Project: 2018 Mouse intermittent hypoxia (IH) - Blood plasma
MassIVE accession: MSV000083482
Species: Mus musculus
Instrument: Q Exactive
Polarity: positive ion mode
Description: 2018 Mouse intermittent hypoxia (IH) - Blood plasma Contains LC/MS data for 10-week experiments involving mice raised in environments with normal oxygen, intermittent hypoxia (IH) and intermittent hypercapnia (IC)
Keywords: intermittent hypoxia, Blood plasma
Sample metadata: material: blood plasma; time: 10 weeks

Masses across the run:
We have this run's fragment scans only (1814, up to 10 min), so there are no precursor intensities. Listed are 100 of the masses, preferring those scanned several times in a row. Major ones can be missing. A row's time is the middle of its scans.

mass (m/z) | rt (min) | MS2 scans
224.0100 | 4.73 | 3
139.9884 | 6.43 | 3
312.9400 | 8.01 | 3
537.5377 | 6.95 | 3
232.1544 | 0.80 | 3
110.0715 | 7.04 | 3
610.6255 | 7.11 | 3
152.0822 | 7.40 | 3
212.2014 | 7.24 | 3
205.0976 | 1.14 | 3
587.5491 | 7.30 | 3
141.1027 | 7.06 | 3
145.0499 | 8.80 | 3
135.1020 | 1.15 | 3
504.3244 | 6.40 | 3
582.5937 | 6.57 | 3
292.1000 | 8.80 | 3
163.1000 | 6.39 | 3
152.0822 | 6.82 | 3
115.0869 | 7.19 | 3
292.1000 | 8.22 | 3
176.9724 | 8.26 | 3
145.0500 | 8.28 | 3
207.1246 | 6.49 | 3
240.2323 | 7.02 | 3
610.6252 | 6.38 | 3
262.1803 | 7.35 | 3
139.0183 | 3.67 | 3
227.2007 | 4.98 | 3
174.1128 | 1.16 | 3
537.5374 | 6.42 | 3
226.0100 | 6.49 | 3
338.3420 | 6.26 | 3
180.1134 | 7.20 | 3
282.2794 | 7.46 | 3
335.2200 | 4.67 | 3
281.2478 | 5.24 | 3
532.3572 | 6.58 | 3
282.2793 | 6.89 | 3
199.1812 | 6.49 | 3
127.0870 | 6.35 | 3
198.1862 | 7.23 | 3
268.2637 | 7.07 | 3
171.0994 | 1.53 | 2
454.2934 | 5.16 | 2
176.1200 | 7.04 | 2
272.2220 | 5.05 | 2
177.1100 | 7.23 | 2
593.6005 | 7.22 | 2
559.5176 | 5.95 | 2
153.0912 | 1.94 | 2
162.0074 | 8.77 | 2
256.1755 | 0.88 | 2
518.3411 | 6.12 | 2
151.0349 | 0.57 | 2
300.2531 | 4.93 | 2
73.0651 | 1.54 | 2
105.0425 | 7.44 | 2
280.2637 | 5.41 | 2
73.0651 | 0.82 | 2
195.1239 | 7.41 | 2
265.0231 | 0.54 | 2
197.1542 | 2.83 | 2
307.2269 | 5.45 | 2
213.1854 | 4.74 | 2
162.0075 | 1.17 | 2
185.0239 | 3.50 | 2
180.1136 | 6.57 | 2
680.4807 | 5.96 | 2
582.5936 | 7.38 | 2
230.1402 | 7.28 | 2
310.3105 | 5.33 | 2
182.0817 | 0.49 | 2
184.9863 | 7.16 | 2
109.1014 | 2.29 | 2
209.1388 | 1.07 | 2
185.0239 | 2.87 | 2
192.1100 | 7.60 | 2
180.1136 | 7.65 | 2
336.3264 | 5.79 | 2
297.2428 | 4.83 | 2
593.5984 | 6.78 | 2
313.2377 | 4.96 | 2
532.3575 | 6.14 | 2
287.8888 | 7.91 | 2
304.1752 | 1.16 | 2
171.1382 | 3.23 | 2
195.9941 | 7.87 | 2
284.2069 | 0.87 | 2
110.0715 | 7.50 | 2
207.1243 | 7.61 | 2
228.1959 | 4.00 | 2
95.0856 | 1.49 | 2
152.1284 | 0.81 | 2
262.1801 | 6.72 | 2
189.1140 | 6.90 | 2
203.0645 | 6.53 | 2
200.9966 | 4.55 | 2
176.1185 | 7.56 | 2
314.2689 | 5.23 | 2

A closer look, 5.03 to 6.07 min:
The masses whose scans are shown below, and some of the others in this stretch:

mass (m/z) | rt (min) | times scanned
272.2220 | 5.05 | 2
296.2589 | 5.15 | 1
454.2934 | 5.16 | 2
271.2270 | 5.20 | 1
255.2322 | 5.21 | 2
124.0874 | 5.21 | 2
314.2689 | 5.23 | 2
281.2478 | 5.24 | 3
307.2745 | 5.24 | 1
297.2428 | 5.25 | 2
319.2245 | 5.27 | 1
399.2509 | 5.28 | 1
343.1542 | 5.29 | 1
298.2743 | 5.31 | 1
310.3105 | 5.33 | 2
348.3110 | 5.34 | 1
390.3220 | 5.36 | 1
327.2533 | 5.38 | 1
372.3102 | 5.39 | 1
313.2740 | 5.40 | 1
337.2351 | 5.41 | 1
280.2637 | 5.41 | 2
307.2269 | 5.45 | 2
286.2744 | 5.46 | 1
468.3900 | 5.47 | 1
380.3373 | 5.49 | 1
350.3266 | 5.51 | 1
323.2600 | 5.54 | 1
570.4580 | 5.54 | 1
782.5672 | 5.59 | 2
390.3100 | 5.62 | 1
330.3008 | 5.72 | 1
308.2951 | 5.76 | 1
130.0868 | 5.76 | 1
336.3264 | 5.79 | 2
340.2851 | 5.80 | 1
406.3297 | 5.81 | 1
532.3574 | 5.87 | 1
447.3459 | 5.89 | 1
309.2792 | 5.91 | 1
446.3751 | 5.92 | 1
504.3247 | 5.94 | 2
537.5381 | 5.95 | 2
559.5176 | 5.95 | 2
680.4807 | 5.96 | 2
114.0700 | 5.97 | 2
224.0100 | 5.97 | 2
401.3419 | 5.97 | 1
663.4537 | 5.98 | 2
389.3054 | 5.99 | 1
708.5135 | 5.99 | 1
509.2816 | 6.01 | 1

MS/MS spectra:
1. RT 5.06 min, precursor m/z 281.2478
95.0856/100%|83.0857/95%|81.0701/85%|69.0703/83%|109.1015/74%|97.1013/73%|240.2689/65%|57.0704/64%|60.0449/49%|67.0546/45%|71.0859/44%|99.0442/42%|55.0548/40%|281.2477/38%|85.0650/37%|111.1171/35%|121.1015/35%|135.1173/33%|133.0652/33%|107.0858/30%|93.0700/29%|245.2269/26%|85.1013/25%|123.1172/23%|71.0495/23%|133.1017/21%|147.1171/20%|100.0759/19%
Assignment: Ion formula C18H33O2+; adduct and structure open. (p = 1.00).
Peak assignments:
55.0548 = C4H7+
57.0704 = C4H9+
67.0546 = C5H7+
69.0703 = C5H9+
71.0495 = C4H7O+
71.0859 = C5H11+
81.0701 = C6H9+
83.0857 = C6H11+
85.0650 = C5H9O+
85.1013 = C6H13+
93.0700 = C7H9+
95.0856 = C7H11+
97.1013 = C7H13+
99.0442 = C5H7O2+
107.0858 = C8H11+
109.1015 = C8H13+
111.1171 = C8H15+
121.1015 = C9H13+
123.1172 = C9H15+
133.1017 = C10H13+
135.1173 = C10H15+
147.1171 = C11H15+
245.2269 = C18H29+
281.2477 = C18H33O2+ precursor

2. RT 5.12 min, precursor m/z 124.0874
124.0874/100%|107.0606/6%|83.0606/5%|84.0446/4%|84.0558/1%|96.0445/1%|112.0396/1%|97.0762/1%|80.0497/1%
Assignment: Ion formula C6H10N3+; adduct and structure open. (p = 1.00). Class: Diazines.
Peak assignments:
80.0497 = C5H6N+
83.0606 = C4H7N2+
84.0558 = C3H6N3+
97.0762 = C5H9N2+
107.0606 = C6H7N2+
124.0874 = C6H10N3+ precursor

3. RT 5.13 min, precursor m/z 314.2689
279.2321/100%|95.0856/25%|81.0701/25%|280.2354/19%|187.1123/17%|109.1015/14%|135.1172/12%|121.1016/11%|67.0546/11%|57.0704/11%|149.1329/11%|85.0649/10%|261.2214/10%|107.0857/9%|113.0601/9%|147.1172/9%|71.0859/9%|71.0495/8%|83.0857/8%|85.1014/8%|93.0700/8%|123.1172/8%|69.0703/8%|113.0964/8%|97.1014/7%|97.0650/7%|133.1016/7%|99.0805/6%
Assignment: Ion formula C18H36NO3+; adduct and structure open. (p = 1.00).
Peak assignments:
57.0704 = C4H9+
67.0546 = C5H7+
69.0703 = C5H9+
71.0495 = C4H7O+
71.0859 = C5H11+
81.0701 = C6H9+
83.0857 = C6H11+
85.0649 = C5H9O+
85.1014 = C6H13+
93.0700 = C7H9+
95.0856 = C7H11+
97.0650 = C6H9O+
97.1014 = C7H13+
99.0805 = C6H11O+
107.0857 = C8H11+
109.1015 = C8H13+
113.0601 = C6H9O2+
113.0964 = C7H13O+
121.1016 = C9H13+
123.1172 = C9H15+
133.1016 = C10H13+
135.1172 = C10H15+
147.1172 = C11H15+
149.1329 = C11H17+
261.2214 = C18H29O+
279.2321 = C18H31O2+

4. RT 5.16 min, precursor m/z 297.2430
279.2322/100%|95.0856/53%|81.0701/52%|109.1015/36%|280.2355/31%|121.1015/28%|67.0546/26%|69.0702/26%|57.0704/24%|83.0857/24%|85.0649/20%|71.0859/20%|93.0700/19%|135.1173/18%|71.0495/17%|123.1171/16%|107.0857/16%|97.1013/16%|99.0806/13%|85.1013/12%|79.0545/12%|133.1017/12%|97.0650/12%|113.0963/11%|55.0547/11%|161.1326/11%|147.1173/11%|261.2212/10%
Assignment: Ion formula C18H33O3+; adduct and structure open. (p = 1.00).
Peak assignments:
55.0547 = C4H7+
57.0704 = C4H9+
67.0546 = C5H7+
69.0702 = C5H9+
71.0495 = C4H7O+
71.0859 = C5H11+
79.0545 = C6H7+
81.0701 = C6H9+
83.0857 = C6H11+
85.0649 = C5H9O+
85.1013 = C6H13+
93.0700 = C7H9+
95.0856 = C7H11+
97.0650 = C6H9O+
97.1013 = C7H13+
99.0806 = C6H11O+
107.0857 = C8H11+
109.1015 = C8H13+
113.0963 = C7H13O+
121.1015 = C9H13+
123.1171 = C9H15+
133.1017 = C10H13+
135.1173 = C10H15+
147.1173 = C11H15+
161.1326 = C12H17+
261.2212 = C18H29O+
279.2322 = C18H31O2+

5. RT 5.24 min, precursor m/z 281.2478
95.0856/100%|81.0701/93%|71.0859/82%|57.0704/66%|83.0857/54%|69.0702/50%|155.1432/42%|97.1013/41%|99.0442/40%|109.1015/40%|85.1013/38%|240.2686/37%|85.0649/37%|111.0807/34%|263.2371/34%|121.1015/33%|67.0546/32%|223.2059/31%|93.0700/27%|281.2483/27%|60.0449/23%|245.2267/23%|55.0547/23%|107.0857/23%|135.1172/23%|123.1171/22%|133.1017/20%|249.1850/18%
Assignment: Ion formula C18H33O2+; adduct and structure open. (p = 1.00).
Peak assignments:
55.0547 = C4H7+
57.0704 = C4H9+
67.0546 = C5H7+
69.0702 = C5H9+
71.0859 = C5H11+
81.0701 = C6H9+
83.0857 = C6H11+
85.0649 = C5H9O+
85.1013 = C6H13+
93.0700 = C7H9+
95.0856 = C7H11+
97.1013 = C7H13+
99.0442 = C5H7O2+
107.0857 = C8H11+
109.1015 = C8H13+
111.0807 = C7H11O+
121.1015 = C9H13+
123.1171 = C9H15+
133.1017 = C10H13+
135.1172 = C10H15+
155.1432 = C10H19O+
223.2059 = C15H27O+
245.2267 = C18H29+
263.2371 = C18H31O+
281.2483 = C18H33O2+ precursor

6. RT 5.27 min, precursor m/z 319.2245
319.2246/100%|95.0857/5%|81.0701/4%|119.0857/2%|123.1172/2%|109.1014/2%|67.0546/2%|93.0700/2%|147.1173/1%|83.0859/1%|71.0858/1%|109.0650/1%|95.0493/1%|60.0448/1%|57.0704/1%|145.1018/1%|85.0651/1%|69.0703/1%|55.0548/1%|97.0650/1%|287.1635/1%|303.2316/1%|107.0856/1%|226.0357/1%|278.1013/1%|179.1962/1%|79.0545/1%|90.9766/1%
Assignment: Ion formula C18H32NaO3+; adduct and structure open. Another ion of the same compound would help confirm this. (p = 0.95).
Peak assignments:
55.0548 = C4H7+
57.0704 = C4H9+
67.0546 = C5H7+
69.0703 = C5H9+
71.0858 = C5H11+
79.0545 = C6H7+
81.0701 = C6H9+
83.0859 = C6H11+
85.0651 = C5H9O+
93.0700 = C7H9+
95.0493 = C6H7O+
95.0857 = C7H11+
97.0650 = C6H9O+
107.0856 = C8H11+
109.0650 = C7H9O+
109.1014 = C8H13+
119.0857 = C9H11+
123.1172 = C9H15+
145.1018 = C11H13+
147.1173 = C11H15+
319.2246 = C18H32NaO3+ precursor

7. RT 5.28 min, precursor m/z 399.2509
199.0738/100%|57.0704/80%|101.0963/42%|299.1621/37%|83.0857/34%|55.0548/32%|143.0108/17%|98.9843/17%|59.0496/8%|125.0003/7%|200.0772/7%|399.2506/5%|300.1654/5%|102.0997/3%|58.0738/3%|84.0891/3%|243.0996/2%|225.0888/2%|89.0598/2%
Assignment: [M+H]+ of C18H39O7P: Tri(butoxyethyl)phosphate, CCCCOCCOP(=O)(OCCOCCCC)OCCOCCCC. (p = 0.97). Class: Organic phosphoric acids and derivatives.
Peak assignments:
55.0548 = C4H7+
57.0704 = C4H9+ from *CCCC
59.0496 = C3H7O+
83.0857 = C6H11+
98.9843 = H4O4P+
101.0963 = C6H13O+ from *CCOCCCC
125.0003 = C2H6O4P+
143.0108 = C2H8O5P+
199.0738 = C6H16O5P+
299.1621 = C12H28O6P+ from *OP(=O)(OCCOCCCC)OCCOCCCC
399.2506 = C18H40O7P+ precursor
Chance of each structure for C18H39O7P [M+H]+:
Tri(butoxyethyl)phosphate, CCCCOCCOP(=O)(OCCOCCCC)OCCOCCCC (0.97)
none of these (0.03)

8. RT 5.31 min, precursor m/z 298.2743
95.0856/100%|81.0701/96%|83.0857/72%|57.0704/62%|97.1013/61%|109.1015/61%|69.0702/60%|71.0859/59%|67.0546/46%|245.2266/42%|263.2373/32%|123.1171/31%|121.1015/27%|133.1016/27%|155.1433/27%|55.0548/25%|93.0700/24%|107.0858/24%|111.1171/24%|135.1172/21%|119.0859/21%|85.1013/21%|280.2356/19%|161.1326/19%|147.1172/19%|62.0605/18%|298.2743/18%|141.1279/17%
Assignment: Ion formula C18H36NO2+; adduct and structure open. (p = 1.00).
Peak assignments:
55.0548 = C4H7+
57.0704 = C4H9+
62.0605 = C2H8NO+
67.0546 = C5H7+
69.0702 = C5H9+
71.0859 = C5H11+
81.0701 = C6H9+
83.0857 = C6H11+
85.1013 = C6H13+
93.0700 = C7H9+
95.0856 = C7H11+
97.1013 = C7H13+
107.0858 = C8H11+
109.1015 = C8H13+
111.1171 = C8H15+
119.0859 = C9H11+
121.1015 = C9H13+
123.1171 = C9H15+
133.1016 = C10H13+
135.1172 = C10H15+
141.1279 = C9H17O+
147.1172 = C11H15+
155.1433 = C10H19O+
161.1326 = C12H17+
245.2266 = C18H29+
263.2373 = C18H31O+
298.2743 = C18H36NO2+ precursor

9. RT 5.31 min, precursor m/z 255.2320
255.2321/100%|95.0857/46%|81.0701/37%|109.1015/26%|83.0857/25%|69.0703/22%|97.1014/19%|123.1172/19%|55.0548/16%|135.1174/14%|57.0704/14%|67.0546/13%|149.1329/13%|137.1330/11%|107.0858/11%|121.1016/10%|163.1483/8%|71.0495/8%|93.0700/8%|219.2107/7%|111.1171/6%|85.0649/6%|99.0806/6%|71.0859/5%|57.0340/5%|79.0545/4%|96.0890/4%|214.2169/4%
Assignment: Ion formula C16H31O2+; adduct and structure open. (p = 1.00).
Peak assignments:
55.0548 = C4H7+
57.0340 = C3H5O+
57.0704 = C4H9+
67.0546 = C5H7+
69.0703 = C5H9+
71.0495 = C4H7O+
71.0859 = C5H11+
79.0545 = C6H7+
81.0701 = C6H9+
83.0857 = C6H11+
85.0649 = C5H9O+
93.0700 = C7H9+
95.0857 = C7H11+
97.1014 = C7H13+
99.0806 = C6H11O+
107.0858 = C8H11+
109.1015 = C8H13+
111.1171 = C8H15+
121.1016 = C9H13+
123.1172 = C9H15+
135.1174 = C10H15+
137.1330 = C10H17+
219.2107 = C16H27+
255.2321 = C16H31O2+ precursor

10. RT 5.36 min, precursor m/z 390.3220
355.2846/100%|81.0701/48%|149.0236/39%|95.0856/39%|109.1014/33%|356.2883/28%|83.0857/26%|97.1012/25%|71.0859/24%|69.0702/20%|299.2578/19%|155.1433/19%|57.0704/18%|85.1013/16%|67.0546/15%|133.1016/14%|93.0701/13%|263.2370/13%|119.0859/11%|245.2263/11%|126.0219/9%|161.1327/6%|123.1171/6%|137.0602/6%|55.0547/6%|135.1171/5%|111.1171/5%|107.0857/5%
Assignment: C21H44NO5+; most likely C21H40O5 as [M+NH4]+. No structure assigned. (p = 0.96).
Peak assignments:
55.0547 = C4H7+
57.0704 = C4H9+
67.0546 = C5H7+
69.0702 = C5H9+
71.0859 = C5H11+
81.0701 = C6H9+
83.0857 = C6H11+
85.1013 = C6H13+
93.0701 = C7H9+
95.0856 = C7H11+
97.1012 = C7H13+
107.0857 = C8H11+
109.1014 = C8H13+
111.1171 = C8H15+
119.0859 = C9H11+
123.1171 = C9H15+
133.1016 = C10H13+
135.1171 = C10H15+
137.0602 = C8H9O2+
155.1433 = C10H19O+
161.1327 = C12H17+
245.2263 = C18H29+
263.2370 = C18H31O+
299.2578 = C18H35O3+
355.2846 = C21H39O4+

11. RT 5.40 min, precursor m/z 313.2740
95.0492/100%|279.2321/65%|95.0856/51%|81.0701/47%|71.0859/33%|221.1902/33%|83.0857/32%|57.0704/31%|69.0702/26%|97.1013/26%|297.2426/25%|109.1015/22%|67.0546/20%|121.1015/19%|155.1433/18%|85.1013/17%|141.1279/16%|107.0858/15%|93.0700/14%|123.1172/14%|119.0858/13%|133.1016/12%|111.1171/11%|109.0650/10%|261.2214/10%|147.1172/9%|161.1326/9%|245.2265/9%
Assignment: Level 3: related to the [M+H-H2O]+ ion of 8-hydroxy-8-(3-octyloxiran-2-yl)octanoic acid, CCCCCCCCC1OC1C(O)CCCCCCC(=O)O, with +CH4 (+16.0313 Da). That gives C19H37O3+. The formula is firmer than the structure.
Peak assignments:
57.0704 = C4H9+
67.0546 = C5H7+
69.0702 = C5H9+
71.0859 = C5H11+
81.0701 = C6H9+
83.0857 = C6H11+
85.1013 = C6H13+
93.0700 = C7H9+
95.0856 = C7H11+
97.1013 = C7H13+
107.0858 = C8H11+
109.0650 = C7H9O+
109.1015 = C8H13+
111.1171 = C8H15+
119.0858 = C9H11+
121.1015 = C9H13+
123.1172 = C9H15+
141.1279 = C9H17O+
147.1172 = C11H15+
155.1433 = C10H19O+
161.1326 = C12H17+
261.2214 = C18H29O+
279.2321 = C18H31O2+
297.2426 = C18H33O3+

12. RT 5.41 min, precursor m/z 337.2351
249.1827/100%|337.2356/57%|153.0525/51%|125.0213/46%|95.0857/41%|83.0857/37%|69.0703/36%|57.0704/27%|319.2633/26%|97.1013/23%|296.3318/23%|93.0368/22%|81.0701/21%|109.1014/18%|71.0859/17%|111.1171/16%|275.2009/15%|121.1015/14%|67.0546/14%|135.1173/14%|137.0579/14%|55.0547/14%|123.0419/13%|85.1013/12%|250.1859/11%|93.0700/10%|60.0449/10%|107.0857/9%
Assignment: Ion formula C18H34NaO4+; adduct and structure open. Another ion of the same compound would help confirm this. (p = 0.94).
Peak assignments:
55.0547 = C4H7+
57.0704 = C4H9+
67.0546 = C5H7+
69.0703 = C5H9+
71.0859 = C5H11+
81.0701 = C6H9+
83.0857 = C6H11+
85.1013 = C6H13+
93.0700 = C7H9+
95.0857 = C7H11+
97.1013 = C7H13+
107.0857 = C8H11+
109.1014 = C8H13+
111.1171 = C8H15+
121.1015 = C9H13+
123.0419 = C5H8NaO2+
125.0213 = C4H6NaO3+
135.1173 = C10H15+
137.0579 = C6H10NaO2+
153.0525 = C6H10NaO3+
249.1827 = C14H26NaO2+
337.2356 = C18H34NaO4+ precursor

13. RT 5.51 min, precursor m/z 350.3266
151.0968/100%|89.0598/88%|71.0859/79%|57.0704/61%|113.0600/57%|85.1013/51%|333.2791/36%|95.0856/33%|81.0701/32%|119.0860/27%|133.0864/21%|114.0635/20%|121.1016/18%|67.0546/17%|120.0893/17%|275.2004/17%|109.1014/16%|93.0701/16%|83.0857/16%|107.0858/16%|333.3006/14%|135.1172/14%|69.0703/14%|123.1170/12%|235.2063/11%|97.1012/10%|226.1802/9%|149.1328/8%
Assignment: C19H44NO4+; most likely C19H40O4 as [M+NH4]+. No structure assigned. (p = 0.91). Class: Organooxygen compounds.
Peak assignments:
57.0704 = C4H9+
67.0546 = C5H7+
69.0703 = C5H9+
71.0859 = C5H11+
81.0701 = C6H9+
83.0857 = C6H11+
85.1013 = C6H13+
93.0701 = C7H9+
95.0856 = C7H11+
97.1012 = C7H13+
107.0858 = C8H11+
109.1014 = C8H13+
113.0600 = C6H9O2+
119.0860 = C9H11+
121.1016 = C9H13+
123.1170 = C9H15+
135.1172 = C10H15+
149.1328 = C11H17+
151.0968 = C6H15O4+
333.3006 = C19H41O4+
Chance of each structure for C19H40O4 [M+NH4]+:
2-[2-(2-tridecoxyethoxy)ethoxy]ethanol, CCCCCCCCCCCCCOCCOCCOCCO (0.44)
2-[2-[2-(11-methyldodecoxy)ethoxy]ethoxy]ethanol, CC(C)CCCCCCCCCCOCCOCCOCCO (0.04)
none of these (0.52)

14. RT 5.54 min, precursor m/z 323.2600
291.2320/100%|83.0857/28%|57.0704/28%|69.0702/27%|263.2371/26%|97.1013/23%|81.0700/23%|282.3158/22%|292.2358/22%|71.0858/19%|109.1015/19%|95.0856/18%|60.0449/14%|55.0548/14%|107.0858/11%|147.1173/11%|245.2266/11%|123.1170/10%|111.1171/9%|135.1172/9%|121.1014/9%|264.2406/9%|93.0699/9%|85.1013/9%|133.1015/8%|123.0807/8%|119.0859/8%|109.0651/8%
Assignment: Ion formula C20H35O3+; adduct and structure open. (p = 1.00).
Peak assignments:
55.0548 = C4H7+
57.0704 = C4H9+
69.0702 = C5H9+
71.0858 = C5H11+
81.0700 = C6H9+
83.0857 = C6H11+
85.1013 = C6H13+
93.0699 = C7H9+
95.0856 = C7H11+
97.1013 = C7H13+
107.0858 = C8H11+
109.0651 = C7H9O+
109.1015 = C8H13+
111.1171 = C8H15+
119.0859 = C9H11+
121.1014 = C9H13+
123.0807 = C8H11O+
123.1170 = C9H15+
133.1015 = C10H13+
135.1172 = C10H15+
147.1173 = C11H15+
245.2266 = C18H29+
263.2371 = C18H31O+
291.2320 = C19H31O2+

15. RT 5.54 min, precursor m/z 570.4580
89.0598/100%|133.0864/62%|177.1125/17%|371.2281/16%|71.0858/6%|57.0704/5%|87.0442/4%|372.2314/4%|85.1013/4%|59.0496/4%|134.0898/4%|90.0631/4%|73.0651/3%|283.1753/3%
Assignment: C29H64NO9+; most likely C29H60O9 as [M+NH4]+. No structure assigned. (p = 0.96). Class: Organooxygen compounds.
Peak assignments:
57.0704 = C4H9+
71.0858 = C5H11+
85.1013 = C6H13+
87.0442 = C4H7O2+
89.0598 = C4H9O2+
133.0864 = C6H13O3+
177.1125 = C8H17O4+
371.2281 = C16H35O9+
Chance of each structure for C29H60O9 [M+NH4]+:
CCCCCCCCCCCC(C)OCCOCCOCCOCCOCCOCCOCCOCCO (0.26)
CCCCCCCCCCCCCOCCOCCOCCOCCOCCOCCOCCOCCO (0.14)
CCCCCCCCCCC(CC)OCCOCCOCCOCCOCCOCCOCCOCCO (in silico) (0.04)
CCCCCCC(CCCCCC)OCCOCCOCCOCCOCCOCCOCCOCCO (in silico) (0.03)
none of these (0.53)

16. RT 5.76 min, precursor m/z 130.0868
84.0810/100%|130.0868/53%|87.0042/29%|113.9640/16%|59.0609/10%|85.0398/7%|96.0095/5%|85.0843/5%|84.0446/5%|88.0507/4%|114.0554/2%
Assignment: C6H12NO2+; most likely C6H11NO2 as [M+H]+. No structure assigned. (p = 0.95).
Peak assignments:
84.0446 = C4H6NO+
84.0810 = C5H10N+
130.0868 = C6H12NO2+ precursor
Chance of each structure for C6H11NO2 [M+H]+:
Pipecolic acid, O=C(O)C1CCCCN1 (0.30)
none of these (0.70)

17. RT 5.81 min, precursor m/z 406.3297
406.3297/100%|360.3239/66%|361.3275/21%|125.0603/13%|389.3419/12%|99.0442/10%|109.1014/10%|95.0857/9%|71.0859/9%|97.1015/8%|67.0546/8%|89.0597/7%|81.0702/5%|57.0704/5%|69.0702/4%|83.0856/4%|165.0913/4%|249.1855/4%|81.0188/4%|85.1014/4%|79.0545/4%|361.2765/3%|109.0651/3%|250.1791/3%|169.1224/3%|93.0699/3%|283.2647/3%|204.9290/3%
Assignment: C23H45NNaO3+; most likely C23H45NO3 as [M+Na]+. No structure assigned. Another ion of the same compound would help confirm this. (p = 0.90).
Peak assignments:
57.0704 = C4H9+
67.0546 = C5H7+
69.0702 = C5H9+
71.0859 = C5H11+
79.0545 = C6H7+
81.0702 = C6H9+
83.0856 = C6H11+
85.1014 = C6H13+
93.0699 = C7H9+
95.0857 = C7H11+
97.1015 = C7H13+
99.0442 = C5H7O2+
109.0651 = C7H9O+
109.1014 = C8H13+
125.0603 = C7H9O2+
165.0913 = C10H13O2+
169.1224 = C10H17O2+
250.1791 = C13H25NNaO2+
283.2647 = C18H35O2+
360.3239 = C22H43NNaO+
406.3297 = C23H45NNaO3+ precursor

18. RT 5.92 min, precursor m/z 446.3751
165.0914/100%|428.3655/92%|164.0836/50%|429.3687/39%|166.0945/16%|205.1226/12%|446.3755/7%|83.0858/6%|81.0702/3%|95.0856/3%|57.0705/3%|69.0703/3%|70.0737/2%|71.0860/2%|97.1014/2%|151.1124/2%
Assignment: Level 4: C27H47N3O2 | [M+H]+.
Peak assignments:
83.0858 = C6H11+
164.0836 = C10H12O2+•
165.0914 = C10H13O2+
205.1226 = C13H17O2+
428.3655 = C27H46N3O+
446.3755 = C27H48N3O2+ precursor

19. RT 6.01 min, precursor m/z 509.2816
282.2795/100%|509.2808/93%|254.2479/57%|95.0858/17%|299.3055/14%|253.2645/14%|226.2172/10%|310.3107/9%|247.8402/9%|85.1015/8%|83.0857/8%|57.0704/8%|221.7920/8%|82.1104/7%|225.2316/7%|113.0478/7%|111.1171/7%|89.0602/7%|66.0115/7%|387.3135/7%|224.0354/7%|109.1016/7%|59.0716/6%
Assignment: Best ion formula, uncertain: C29H43NaO4P+. Another ion of the same compound would help confirm this. Some main peaks are unassigned, so the spectrum may be mixed.

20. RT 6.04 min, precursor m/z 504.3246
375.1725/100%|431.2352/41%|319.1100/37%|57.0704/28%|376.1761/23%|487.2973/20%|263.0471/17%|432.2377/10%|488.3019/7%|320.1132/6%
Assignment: Tentatively CC(C)(C)c1cc2c(c(C(C)(C)C)c1)OP(=O)(O)Oc1c(cc(C(C)(C)C)cc1C(C)(C)C)C2 (C29H43O4P, [M+NH4]+). (p = 0.61).
Peak assignments:
57.0704 = C4H9+
263.0471 = C13H12O4P+
319.1100 = C17H20O4P+
375.1725 = C21H28O4P+
431.2352 = C25H36O4P+
487.2973 = C29H44O4P+
Chance of each structure for C29H43O4P [M+NH4]+:
CC(C)(C)c1cc2c(c(C(C)(C)C)c1)OP(=O)(O)Oc1c(cc(C(C)(C)C)cc1C(C)(C)C)C2 (0.61)
none of these (0.39)

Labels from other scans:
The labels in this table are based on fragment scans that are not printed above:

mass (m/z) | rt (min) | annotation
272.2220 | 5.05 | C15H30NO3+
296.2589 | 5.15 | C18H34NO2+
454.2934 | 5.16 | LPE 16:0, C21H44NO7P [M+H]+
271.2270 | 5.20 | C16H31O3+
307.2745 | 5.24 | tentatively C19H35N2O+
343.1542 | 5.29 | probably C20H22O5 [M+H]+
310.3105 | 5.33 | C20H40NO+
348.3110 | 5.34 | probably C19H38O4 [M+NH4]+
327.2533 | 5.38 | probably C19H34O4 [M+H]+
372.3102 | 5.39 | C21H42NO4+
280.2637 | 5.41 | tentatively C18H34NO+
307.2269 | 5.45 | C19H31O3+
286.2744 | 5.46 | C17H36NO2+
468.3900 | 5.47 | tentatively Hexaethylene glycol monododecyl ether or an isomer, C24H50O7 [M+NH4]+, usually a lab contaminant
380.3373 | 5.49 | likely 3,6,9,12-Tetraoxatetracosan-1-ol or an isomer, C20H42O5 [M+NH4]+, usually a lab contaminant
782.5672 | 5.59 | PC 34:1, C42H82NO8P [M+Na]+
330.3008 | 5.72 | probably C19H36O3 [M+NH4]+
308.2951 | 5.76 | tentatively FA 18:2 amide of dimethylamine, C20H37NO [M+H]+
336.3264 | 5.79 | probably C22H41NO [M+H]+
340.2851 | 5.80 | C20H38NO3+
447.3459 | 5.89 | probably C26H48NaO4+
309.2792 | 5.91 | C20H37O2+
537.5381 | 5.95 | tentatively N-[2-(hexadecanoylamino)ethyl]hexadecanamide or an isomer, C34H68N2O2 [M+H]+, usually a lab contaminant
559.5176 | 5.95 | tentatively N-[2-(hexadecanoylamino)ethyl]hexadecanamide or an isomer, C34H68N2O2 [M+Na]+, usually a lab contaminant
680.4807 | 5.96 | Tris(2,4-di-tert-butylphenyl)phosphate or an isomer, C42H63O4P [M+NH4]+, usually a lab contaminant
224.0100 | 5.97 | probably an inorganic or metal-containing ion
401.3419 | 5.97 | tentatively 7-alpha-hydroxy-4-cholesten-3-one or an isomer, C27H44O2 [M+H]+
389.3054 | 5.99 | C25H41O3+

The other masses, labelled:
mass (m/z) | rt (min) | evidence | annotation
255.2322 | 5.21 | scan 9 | C16H31O2+
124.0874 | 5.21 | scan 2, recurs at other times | C6H10N3+ (perhaps background, or a peak's tail)
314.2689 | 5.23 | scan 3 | C18H36NO3+
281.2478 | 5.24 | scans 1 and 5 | C18H33O2+
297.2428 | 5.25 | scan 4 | C18H33O3+
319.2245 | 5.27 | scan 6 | probably C18H32NaO3+
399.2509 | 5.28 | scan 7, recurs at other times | Tri(butoxyethyl)phosphate, C18H39O7P [M+H]+, usually a lab contaminant (perhaps background, or a peak's tail)
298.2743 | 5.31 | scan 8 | C18H36NO2+
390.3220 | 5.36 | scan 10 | probably C21H40O5 [M+NH4]+
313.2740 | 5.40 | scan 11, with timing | probably [M+H-H2O]+ of the molecule that gives 348.3110 (C19H38O4)
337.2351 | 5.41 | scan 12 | probably C18H34NaO4+
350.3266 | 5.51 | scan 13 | probably C19H40O4 [M+NH4]+, in a PEG-type series, so probably a contaminant
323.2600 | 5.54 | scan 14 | C20H35O3+
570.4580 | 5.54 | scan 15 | probably C29H60O9 [M+NH4]+, in a PEG-type series, so probably a contaminant
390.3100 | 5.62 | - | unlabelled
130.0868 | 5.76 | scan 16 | probably C6H11NO2 [M+H]+
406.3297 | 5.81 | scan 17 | probably C23H45NO3 [M+Na]+
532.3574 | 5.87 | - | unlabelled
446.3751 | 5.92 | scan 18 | probably C27H47N3O2 [M+H]+
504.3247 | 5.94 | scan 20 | tentatively CC(C)(C)c1cc2c(c(C(C)(C)C)c1)OP(=O)(O)Oc1c(cc(C(C)(C)C)cc1C(C)(C)C)C2, C29H43O4P [M+NH4]+, usually a lab contaminant
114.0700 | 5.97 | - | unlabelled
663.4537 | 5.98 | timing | probably [M+H]+ of the molecule that gives 680.4807 (Tris(2,4-di-tert-butylphenyl)phosphate or an isomer), usually a lab contaminant
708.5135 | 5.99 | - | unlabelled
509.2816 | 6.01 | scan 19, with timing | probably [M+Na]+ of the molecule that gives 504.3247 (C29H43O4P), usually a lab contaminant

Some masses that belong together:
- At 5.34 min, 2 masses probably come from one molecule, C19H38O4: 348.3110 [M+NH4]+ and 313.2740 [M+H-H2O]+.
- At 5.94 min, 2 masses probably come from one molecule, tentatively CC(C)(C)c1cc2c(c(C(C)(C)C)c1)OP(=O)(O)Oc1c(cc(C(C)(C)C)cc1C(C)(C)C)C2 (C29H43O4P), usually a lab contaminant: 504.3247 [M+NH4]+ and 509.2816 [M+Na]+.
- At 5.96 min, 2 masses probably come from one molecule, Tris(2,4-di-tert-butylphenyl)phosphate or an isomer (C42H63O4P), usually a lab contaminant: 680.4807 [M+NH4]+ and 663.4537 [M+H]+.